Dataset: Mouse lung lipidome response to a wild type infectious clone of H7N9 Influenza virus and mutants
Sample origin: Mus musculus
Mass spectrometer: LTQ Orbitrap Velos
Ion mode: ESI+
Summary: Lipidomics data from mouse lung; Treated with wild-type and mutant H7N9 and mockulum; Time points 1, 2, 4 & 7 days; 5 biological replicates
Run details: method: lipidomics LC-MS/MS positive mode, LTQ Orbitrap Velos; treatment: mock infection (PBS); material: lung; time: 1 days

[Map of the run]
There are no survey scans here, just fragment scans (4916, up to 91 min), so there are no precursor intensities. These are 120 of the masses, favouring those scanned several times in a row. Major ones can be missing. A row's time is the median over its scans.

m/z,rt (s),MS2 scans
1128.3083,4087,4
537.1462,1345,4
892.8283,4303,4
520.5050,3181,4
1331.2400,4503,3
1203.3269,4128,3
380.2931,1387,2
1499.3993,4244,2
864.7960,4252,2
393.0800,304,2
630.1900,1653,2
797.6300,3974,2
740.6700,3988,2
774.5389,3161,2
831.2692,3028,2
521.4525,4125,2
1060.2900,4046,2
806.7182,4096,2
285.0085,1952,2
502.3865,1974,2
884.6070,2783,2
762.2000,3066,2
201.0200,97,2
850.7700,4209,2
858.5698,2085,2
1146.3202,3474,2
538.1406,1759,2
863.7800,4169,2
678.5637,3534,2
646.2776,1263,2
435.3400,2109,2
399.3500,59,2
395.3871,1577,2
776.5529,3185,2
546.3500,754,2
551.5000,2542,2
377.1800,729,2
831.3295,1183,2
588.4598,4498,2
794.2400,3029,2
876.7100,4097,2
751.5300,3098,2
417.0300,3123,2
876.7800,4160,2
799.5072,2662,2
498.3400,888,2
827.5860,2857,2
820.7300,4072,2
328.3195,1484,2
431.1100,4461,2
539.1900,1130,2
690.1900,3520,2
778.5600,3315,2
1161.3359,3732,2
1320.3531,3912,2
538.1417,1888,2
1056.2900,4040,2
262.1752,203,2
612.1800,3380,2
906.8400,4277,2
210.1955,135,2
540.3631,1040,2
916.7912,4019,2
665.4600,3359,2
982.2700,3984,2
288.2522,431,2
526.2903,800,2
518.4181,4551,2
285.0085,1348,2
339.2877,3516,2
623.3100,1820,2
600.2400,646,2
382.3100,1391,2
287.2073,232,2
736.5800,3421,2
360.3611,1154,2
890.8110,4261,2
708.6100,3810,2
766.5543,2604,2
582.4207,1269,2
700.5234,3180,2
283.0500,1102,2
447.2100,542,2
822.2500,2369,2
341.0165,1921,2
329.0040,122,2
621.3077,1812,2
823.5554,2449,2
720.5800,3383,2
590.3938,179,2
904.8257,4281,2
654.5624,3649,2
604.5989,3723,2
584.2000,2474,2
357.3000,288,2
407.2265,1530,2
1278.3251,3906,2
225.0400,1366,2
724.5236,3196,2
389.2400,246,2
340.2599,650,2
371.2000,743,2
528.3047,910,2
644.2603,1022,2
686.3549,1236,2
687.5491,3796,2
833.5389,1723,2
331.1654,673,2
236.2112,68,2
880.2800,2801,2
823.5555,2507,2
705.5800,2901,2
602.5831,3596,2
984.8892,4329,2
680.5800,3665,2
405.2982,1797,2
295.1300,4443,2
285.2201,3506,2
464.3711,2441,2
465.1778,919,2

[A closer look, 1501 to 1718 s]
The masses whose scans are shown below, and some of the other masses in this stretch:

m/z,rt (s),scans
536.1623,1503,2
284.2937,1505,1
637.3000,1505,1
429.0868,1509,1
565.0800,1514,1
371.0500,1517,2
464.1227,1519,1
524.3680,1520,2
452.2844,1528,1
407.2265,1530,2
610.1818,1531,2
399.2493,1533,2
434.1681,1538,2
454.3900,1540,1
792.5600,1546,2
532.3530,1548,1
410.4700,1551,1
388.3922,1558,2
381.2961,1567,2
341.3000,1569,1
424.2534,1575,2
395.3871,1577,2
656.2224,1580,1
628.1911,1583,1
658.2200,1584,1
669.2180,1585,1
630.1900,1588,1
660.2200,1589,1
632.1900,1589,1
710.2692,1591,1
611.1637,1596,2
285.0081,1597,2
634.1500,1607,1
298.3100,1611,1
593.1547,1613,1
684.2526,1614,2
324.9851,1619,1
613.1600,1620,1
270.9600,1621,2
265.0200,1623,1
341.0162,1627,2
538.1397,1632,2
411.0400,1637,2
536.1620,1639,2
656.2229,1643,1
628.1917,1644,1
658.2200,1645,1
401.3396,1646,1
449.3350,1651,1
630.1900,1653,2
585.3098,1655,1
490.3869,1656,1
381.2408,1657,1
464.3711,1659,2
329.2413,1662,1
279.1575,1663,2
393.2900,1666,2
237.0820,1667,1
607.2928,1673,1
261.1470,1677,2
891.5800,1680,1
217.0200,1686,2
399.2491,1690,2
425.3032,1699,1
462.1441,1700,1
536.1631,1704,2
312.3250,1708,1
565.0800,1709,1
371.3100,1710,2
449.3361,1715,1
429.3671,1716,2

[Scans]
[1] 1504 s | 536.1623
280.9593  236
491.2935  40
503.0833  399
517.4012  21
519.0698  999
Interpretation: Reads as siloxane background ion. This scan alone may not settle the call. Estimated probability 0.93.

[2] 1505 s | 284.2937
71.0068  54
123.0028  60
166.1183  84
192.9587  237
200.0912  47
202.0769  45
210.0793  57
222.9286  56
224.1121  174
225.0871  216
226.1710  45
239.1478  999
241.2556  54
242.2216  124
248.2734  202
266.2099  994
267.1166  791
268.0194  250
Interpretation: Tentative composition C18H38NO+. Some main peaks are unassigned, so the spectrum may be mixed.

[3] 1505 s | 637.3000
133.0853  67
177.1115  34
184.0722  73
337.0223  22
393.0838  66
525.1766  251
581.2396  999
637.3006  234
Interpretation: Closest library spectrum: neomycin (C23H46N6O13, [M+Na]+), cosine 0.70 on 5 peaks; too weak to name it. Formula candidates: C33H49O10S+ 0.56. If right, neutral C33H48O10S, [M+H]+. Under C33H49O10S+: peaks explained: 581.2396 C29H41O10S+, 525.1766 C25H33O10S+, 393.0838 C15H21O10S+, 133.0853 C6H13O3+. Neutral losses: C4H8 to 581.2396.

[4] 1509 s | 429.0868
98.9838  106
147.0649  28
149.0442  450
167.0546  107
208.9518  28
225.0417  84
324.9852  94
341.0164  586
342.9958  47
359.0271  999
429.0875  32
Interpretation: Reads as siloxane background ion. Estimated probability 0.95.

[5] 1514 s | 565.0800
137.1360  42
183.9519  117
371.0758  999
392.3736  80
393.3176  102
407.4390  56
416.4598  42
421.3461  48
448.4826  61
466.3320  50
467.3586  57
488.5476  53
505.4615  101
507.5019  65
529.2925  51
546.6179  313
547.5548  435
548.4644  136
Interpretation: Tentative composition C16H27N2O16P2+. This scan alone may not settle the call.

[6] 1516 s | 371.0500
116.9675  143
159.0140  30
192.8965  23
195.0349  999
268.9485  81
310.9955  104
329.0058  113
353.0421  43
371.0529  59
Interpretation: Formula candidates: C15H16FN2O4S2+ 0.36.

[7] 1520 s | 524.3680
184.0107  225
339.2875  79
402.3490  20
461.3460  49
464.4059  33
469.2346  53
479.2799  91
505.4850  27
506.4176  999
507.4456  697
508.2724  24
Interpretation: Ion formula C26H55NO7P+; adduct and structure open. This scan alone may not settle the call. Some main peaks are unassigned, so the spectrum may be mixed.

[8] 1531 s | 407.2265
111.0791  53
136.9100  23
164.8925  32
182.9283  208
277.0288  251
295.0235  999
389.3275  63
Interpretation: Ion formula C20H39O4S2+; adduct and structure open. This scan alone may not settle the call. Some main peaks are unassigned, so the spectrum may be mixed.

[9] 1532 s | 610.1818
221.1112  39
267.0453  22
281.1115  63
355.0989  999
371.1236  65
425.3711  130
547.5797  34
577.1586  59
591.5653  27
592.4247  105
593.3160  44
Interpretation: Reads as siloxane background ion. This scan alone may not settle the call. Estimated probability 0.93.

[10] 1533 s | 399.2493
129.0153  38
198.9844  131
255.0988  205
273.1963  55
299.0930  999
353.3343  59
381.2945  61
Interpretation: Ion formula C18H40O7P+; adduct and structure open. This scan alone may not settle the call. Some main peaks are unassigned, so the spectrum may be mixed.

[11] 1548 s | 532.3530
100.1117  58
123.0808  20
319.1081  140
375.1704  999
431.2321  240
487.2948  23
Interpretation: Formula candidates: C31H51NO4P+ 0.12. Small ions: 100.1117 C6H14N+.

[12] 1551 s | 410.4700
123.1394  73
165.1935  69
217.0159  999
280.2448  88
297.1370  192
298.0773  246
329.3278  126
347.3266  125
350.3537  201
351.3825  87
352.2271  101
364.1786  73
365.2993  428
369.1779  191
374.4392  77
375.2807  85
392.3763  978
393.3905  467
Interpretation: Tentative composition C28H60N+. Some main peaks are unassigned, so the spectrum may be mixed.

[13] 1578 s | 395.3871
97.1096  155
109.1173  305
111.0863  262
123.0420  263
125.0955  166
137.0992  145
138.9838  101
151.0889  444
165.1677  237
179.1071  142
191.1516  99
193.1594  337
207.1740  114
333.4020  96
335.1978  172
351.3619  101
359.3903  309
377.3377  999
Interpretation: Tentative composition C26H51O2+. This scan alone may not settle the call. Some main peaks are unassigned, so the spectrum may be mixed.

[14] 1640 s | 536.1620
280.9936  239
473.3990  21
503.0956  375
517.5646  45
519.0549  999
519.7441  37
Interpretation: Reads as siloxane background ion. This scan alone may not settle the call. Estimated probability 0.93.

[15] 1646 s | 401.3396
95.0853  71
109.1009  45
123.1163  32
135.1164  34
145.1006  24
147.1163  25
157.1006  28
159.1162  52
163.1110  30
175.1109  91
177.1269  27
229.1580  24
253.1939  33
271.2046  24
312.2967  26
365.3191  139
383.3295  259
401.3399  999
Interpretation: Ion formula C27H45O2+; adduct and structure open. Estimated probability 1.00. Likely class: Steroids and steroid derivatives.
Fragment ions:
95.0853 C7H11+
109.1009 C8H13+
123.1163 C9H15+
135.1164 C10H15+
145.1006 C11H13+
147.1163 C11H15+
157.1006 C12H13+
159.1162 C12H15+
163.1110 C11H15O+
175.1109 C12H15O+
177.1269 C12H17O+
229.1580 C16H21O+
271.2046 C19H27O+
365.3191 C27H41+
383.3295 C27H43O+
401.3399 C27H45O2+ (precursor)

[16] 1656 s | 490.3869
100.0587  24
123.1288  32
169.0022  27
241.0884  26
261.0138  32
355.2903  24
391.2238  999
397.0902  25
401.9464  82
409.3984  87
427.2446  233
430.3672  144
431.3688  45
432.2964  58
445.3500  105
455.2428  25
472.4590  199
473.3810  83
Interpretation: Tentative composition C30H52NO4+. Some main peaks are unassigned, so the spectrum may be mixed.

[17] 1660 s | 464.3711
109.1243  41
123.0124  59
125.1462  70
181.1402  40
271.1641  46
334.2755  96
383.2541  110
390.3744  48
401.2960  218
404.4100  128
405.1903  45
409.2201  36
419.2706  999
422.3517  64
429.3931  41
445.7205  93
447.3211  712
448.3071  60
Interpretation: Tentative composition C28H50NO4+. Some main peaks are unassigned, so the spectrum may be mixed.

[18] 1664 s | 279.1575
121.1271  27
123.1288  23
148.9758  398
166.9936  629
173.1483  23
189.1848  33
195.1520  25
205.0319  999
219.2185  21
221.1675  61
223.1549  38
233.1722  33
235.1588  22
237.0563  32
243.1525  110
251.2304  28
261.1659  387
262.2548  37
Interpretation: Ion formula C16H23O4+; adduct and structure open. This scan alone may not settle the call. Some main peaks are unassigned, so the spectrum may be mixed.

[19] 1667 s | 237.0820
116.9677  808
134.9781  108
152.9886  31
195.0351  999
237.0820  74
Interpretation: Reads as inorganic or metal-containing ion. Estimated probability 0.93.

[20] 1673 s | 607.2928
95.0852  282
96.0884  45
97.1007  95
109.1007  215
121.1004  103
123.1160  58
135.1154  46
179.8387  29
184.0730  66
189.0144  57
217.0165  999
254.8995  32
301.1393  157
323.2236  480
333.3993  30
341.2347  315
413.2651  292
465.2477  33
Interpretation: Small ions: 123.1160 C9H15+, 121.1004 C9H13+, 109.1007 C8H13+, 97.1007 C7H13+, 95.0852 C7H11+.

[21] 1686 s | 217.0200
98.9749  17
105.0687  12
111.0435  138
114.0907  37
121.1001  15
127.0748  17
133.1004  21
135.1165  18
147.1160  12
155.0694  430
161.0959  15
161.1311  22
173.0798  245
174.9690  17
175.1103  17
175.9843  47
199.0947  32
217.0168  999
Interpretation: Not annotated.

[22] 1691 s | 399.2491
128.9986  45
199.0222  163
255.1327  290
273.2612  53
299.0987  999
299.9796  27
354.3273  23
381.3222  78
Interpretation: Ion formula C18H40O7P+; adduct and structure open. This scan alone may not settle the call. Some main peaks are unassigned, so the spectrum may be mixed.

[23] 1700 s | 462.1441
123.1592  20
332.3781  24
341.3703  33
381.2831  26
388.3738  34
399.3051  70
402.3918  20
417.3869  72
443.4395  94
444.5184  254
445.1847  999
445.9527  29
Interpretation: Reads as siloxane background ion. This scan alone may not settle the call. Estimated probability 0.93.

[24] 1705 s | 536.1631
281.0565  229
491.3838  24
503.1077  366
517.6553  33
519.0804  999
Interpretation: Reads as siloxane background ion. This scan alone may not settle the call. Estimated probability 0.93.

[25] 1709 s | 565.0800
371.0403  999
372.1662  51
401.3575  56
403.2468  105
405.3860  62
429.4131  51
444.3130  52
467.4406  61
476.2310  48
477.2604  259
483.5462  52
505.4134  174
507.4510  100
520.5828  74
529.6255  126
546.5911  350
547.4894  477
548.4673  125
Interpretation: Tentative composition C16H27N2O16P2+. This scan alone may not settle the call. Some main peaks are unassigned, so the spectrum may be mixed.

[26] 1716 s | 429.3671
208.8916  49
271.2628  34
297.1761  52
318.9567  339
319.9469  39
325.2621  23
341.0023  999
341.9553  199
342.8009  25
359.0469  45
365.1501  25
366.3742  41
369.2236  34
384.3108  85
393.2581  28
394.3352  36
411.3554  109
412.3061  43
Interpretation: Reads as siloxane background ion. This scan alone may not settle the call. Estimated probability 0.93.

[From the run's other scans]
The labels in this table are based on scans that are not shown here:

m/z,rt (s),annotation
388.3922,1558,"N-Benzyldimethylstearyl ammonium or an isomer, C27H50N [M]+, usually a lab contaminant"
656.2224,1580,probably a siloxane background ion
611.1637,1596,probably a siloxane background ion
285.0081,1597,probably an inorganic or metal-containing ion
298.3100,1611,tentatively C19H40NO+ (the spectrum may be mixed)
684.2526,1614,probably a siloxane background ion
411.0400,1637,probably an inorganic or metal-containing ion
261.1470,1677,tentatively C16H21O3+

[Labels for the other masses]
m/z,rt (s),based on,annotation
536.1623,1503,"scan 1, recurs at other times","probably a siloxane background ion (perhaps background, or a peak's tail)"
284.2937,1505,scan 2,tentatively C18H38NO+ (the spectrum may be mixed)
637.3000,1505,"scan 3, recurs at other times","unlabelled (perhaps background, or a peak's tail)"
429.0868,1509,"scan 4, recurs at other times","probably a siloxane background ion (perhaps background, or a peak's tail)"
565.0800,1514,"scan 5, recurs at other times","tentatively C16H27N2O16P2+ (perhaps background, or a peak's tail)"
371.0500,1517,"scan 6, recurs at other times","unlabelled (perhaps background, or a peak's tail)"
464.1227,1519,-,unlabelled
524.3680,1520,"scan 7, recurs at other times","probably C26H55NO7P+ (the spectrum may be mixed) (perhaps background, or a peak's tail)"
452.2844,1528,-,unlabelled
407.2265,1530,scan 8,probably C20H39O4S2+ (the spectrum may be mixed)
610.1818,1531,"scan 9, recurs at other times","probably a siloxane background ion (perhaps background, or a peak's tail)"
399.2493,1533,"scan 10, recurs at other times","probably C18H40O7P+ (the spectrum may be mixed) (perhaps background, or a peak's tail)"
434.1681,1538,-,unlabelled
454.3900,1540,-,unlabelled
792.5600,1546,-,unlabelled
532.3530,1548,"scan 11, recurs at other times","unlabelled (perhaps background, or a peak's tail)"
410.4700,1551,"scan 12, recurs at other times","tentatively C28H60N+ (the spectrum may be mixed) (perhaps background, or a peak's tail)"
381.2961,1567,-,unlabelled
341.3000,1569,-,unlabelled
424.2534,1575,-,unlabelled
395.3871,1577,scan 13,tentatively C26H51O2+ (the spectrum may be mixed)
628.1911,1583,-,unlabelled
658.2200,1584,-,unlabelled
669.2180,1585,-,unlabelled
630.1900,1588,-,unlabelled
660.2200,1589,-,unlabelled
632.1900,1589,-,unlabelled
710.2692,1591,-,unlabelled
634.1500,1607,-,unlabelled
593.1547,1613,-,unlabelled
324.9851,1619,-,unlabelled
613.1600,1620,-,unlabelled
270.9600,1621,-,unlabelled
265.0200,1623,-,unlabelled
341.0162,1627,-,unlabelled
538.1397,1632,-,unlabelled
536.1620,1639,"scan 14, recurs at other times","probably a siloxane background ion (perhaps background, or a peak's tail)"
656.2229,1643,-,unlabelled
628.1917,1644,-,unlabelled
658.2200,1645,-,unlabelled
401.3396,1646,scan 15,C27H45O2+
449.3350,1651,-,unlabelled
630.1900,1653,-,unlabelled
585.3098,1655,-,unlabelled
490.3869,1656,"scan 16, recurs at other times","tentatively C30H52NO4+ (the spectrum may be mixed) (perhaps background, or a peak's tail)"
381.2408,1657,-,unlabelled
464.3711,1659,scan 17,tentatively C28H50NO4+ (the spectrum may be mixed)
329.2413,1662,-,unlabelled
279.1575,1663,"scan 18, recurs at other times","probably C16H23O4+ (the spectrum may be mixed) (perhaps background, or a peak's tail)"
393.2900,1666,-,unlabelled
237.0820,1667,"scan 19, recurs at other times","probably an inorganic or metal-containing ion (perhaps background, or a peak's tail)"
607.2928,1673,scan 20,unlabelled
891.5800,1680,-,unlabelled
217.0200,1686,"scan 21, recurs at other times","unlabelled (perhaps background, or a peak's tail)"
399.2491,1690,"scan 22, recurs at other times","probably C18H40O7P+ (the spectrum may be mixed) (perhaps background, or a peak's tail)"
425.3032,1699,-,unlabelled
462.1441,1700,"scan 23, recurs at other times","probably a siloxane background ion (perhaps background, or a peak's tail)"
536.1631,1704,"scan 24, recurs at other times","probably a siloxane background ion (perhaps background, or a peak's tail)"
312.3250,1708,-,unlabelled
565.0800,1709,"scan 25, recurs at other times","tentatively C16H27N2O16P2+ (the spectrum may be mixed) (perhaps background, or a peak's tail)"
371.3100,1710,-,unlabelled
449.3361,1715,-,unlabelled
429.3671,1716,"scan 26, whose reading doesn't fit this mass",unlabelled